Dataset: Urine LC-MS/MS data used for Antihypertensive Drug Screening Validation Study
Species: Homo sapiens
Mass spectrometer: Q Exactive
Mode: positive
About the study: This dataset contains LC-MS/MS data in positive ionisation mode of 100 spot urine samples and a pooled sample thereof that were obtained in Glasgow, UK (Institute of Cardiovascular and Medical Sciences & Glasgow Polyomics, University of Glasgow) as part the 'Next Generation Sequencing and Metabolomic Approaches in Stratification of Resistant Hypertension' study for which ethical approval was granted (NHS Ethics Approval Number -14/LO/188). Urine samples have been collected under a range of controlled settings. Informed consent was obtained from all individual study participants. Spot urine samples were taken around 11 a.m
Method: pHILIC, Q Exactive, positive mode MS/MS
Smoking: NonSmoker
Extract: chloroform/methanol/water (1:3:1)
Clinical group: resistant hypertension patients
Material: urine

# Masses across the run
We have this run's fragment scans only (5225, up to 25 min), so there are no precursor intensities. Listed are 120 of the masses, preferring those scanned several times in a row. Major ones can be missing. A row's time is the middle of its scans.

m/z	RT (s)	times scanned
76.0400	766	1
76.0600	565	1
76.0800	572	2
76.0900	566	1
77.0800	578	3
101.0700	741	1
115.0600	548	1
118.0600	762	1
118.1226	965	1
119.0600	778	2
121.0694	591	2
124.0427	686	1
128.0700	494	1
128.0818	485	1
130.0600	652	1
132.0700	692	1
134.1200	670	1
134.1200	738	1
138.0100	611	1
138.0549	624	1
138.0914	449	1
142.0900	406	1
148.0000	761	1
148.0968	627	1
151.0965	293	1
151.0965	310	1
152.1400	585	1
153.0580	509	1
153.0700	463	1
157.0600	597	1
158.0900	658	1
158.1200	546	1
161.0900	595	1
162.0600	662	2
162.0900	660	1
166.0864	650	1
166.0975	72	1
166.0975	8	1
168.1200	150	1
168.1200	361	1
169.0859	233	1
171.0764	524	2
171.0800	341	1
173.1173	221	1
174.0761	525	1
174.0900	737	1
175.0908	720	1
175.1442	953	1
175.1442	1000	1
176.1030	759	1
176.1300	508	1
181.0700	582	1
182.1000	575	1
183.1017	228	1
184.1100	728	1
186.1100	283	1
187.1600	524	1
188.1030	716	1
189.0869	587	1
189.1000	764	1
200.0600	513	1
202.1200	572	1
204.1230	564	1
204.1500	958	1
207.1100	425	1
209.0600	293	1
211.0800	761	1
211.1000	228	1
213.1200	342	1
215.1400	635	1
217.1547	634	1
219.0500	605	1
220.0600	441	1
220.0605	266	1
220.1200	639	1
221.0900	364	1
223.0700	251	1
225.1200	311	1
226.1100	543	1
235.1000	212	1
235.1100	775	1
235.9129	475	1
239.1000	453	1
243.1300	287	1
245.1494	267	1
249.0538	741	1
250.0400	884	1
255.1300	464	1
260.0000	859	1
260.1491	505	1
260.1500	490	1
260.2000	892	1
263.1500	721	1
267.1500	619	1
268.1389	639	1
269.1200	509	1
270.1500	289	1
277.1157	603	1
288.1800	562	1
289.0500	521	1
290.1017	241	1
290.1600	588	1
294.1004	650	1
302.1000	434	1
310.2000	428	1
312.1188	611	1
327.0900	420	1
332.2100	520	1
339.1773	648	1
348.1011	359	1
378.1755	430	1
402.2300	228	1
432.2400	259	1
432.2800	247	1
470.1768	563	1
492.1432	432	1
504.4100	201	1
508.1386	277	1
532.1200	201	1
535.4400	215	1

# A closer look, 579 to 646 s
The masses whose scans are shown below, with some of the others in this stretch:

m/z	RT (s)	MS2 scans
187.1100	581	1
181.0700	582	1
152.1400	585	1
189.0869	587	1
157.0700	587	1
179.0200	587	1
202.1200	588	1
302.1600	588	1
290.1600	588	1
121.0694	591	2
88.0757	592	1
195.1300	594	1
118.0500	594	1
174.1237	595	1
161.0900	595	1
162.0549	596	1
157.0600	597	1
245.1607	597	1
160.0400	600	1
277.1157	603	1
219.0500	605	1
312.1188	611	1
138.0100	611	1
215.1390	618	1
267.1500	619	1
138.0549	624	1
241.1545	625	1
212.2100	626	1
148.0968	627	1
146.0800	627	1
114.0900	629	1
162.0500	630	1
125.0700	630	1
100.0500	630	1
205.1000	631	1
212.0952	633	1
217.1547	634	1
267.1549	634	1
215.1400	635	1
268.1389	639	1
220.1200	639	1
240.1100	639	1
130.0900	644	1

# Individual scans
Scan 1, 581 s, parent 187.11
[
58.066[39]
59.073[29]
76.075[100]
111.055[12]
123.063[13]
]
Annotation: Low-mass fragments fit 58.066 C3H8N+. No formula scored well. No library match.

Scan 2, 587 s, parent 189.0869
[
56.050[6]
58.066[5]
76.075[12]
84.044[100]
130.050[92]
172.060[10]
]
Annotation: [M+H]+ of Aceglutamide (C7H12N2O4); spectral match. CC(=O)NC(CCC(N)=O)C(=O)O. Compound class: Organic acids and derivatives / Carboxylic acids and derivatives.
Fragment ions: 56.050 C3H6N+ loss of C4H7NO4; 84.044 C4H6NO+ loss of C3H7NO3; 130.050 C5H8NO3+ loss of C2H5NO; 172.060 C7H10NO4+ loss of NH3

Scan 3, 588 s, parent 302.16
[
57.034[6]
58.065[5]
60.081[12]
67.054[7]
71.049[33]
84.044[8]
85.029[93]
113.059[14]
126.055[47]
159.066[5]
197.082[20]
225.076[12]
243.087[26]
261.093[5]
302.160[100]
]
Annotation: acylcarnitine; CAR 7:2;O2; C14H23NO6; [M+H]+. Only the carbons, unsaturation and extra oxygens of the chain are known.
Fragment ions: 57.034 C3H5O+; 58.065 C3H8N+; 60.081 C3H10N+; 67.054 C5H7+; 71.049 C4H7O+; 84.044 C4H6NO+; 85.029 C4H5O2+; 113.059 C6H9O2+ loss of C8H15NO4; 126.055 C6H8NO2+ loss of C8H16O4; 197.082 C10H13O4+ loss of C4H11NO2; 225.076 C11H13O5+; 243.087 C11H15O6+ loss of C3H9N; 302.160 C14H24NO6+ precursor

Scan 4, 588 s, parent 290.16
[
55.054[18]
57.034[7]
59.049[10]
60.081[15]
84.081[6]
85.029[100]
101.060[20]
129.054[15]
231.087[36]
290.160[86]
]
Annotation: [M+H]+ of CAR 6:1;O2, C13H23NO6; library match, given at the level the spectrum supports. Only the carbons, unsaturation and extra oxygens of the chain are known. (acylcarnitine).
Fragment ions: 55.054 C4H7+; 57.034 C3H5O+; 59.049 C3H7O+; 60.081 C3H10N+; 85.029 C4H5O2+; 101.060 C5H9O2+ loss of C8H15NO4; 129.054 C6H9O3+ loss of C7H15NO3; 231.087 C10H15O6+ loss of C3H9N; 290.160 C13H24NO6+ precursor

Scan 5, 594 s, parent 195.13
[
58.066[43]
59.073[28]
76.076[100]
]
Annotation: No formula scored well. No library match.

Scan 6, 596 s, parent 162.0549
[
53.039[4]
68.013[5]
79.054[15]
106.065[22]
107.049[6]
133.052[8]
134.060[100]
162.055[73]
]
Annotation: [M+H]+ of C9H7NO2. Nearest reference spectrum 6-Amino-2H-chromen-2-one, Nc1ccc2oc(=O)ccc2c1; the fit is partial, so an isomer is as likely. The isomer Jineol (Oc1cnc2c(O)cccc2c1) fits about as well. (Phenylpropanoids and polyketides > Coumarins and derivatives).
Fragment ions: 68.013 C3H2NO+ loss of C6H6O; 79.054 C6H7+ loss of C3HNO2; 106.065 C7H8N+ loss of C2O2; 134.060 C8H8NO+ loss of CO; 162.055 C9H8NO2+ precursor

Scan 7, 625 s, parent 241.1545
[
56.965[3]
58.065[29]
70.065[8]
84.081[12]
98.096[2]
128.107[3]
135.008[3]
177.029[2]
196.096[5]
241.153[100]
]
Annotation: Low-mass fragments fit 128.107 C7H14NO+, 98.096 C6H12N+, 84.081 C5H10N+, 70.065 C4H8N+, 58.065 C3H8N+. No formula scored well. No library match.

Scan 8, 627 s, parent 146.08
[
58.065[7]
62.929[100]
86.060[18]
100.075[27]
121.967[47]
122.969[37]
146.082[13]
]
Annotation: Low-mass fragments fit 100.075 C5H10NO+, 86.060 C4H8NO+, 58.065 C3H8N+. No formula scored well. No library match.

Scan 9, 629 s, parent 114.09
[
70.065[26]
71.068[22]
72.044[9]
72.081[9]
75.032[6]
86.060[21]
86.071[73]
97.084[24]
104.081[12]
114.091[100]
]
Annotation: Low-mass fragments fit 86.071 C3H8N3+, 86.060 C4H8NO+, 72.081 C4H10N+, 72.044 C3H6NO+, 70.065 C4H8N+. No formula scored well. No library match.

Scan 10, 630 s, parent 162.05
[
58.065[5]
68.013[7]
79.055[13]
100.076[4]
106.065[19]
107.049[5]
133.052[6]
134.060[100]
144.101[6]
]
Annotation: No formula scored well. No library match.

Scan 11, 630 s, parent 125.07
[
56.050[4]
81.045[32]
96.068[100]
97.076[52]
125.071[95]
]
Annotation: Low-mass fragments fit 97.076 C5H9N2+, 81.045 C4H5N2+. No formula scored well. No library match.

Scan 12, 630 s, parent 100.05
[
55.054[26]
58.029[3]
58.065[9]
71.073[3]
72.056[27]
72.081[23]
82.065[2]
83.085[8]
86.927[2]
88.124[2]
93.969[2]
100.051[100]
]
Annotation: Low-mass fragments fit 72.056 C2H6N3+, 58.029 C2H4NO+. No formula scored well. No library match.

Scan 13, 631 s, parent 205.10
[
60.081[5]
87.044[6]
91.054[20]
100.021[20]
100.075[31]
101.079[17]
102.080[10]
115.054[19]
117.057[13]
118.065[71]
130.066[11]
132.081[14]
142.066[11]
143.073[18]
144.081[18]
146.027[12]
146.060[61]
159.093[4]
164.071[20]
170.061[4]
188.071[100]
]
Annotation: Low-mass fragments fit 115.054 C9H7+, 100.075 C5H10NO+, 91.054 C7H7+, 87.044 C4H7O2+, 60.081 C3H10N+. No formula scored well. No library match.

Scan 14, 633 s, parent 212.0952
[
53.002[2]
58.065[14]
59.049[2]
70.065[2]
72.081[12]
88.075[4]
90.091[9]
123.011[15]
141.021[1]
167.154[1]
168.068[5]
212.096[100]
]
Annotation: Low-mass fragments fit 90.091 C4H12NO+, 88.075 C4H10NO+, 72.081 C4H10N+, 70.065 C4H8N+, 59.049 C3H7O+, 58.065 C3H8N+. No formula scored well. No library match.

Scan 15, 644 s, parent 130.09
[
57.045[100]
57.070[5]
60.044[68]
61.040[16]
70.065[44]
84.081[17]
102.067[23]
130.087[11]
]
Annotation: No formula scored well. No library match.

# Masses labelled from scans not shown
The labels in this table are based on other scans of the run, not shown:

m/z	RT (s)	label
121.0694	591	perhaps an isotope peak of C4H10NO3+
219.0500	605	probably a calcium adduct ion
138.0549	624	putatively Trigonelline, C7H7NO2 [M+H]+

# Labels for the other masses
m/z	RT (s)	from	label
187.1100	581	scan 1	unassigned
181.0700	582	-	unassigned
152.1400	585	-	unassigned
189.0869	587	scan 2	putatively Aceglutamide, C7H12N2O4 [M+H]+
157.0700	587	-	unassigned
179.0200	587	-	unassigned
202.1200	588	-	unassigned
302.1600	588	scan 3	CAR 7:2;O2, C14H23NO6 [M+H]+
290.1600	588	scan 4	putatively CAR 6:1;O2, C13H23NO6 [M+H]+
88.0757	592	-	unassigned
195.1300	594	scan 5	unassigned
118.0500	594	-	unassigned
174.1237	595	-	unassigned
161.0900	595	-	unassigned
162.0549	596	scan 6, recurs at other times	tentatively 6-Amino-2H-chromen-2-one or an isomer, C9H7NO2 [M+H]+ (perhaps background, or a peak's tail)
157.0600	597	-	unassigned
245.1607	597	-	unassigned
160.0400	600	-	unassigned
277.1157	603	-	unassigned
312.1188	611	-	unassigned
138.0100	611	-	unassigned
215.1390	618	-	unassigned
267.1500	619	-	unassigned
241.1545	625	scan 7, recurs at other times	unassigned (perhaps background, or a peak's tail)
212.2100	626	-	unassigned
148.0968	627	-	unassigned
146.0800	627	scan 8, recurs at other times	unassigned (perhaps background, or a peak's tail)
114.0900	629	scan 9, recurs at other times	unassigned (perhaps background, or a peak's tail)
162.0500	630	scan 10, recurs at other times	unassigned (perhaps background, or a peak's tail)
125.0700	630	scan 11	unassigned
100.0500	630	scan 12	unassigned
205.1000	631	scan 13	unassigned
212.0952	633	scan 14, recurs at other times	unassigned (perhaps background, or a peak's tail)
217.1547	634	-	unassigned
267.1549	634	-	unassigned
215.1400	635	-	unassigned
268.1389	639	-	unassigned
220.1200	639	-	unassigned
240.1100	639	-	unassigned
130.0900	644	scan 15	unassigned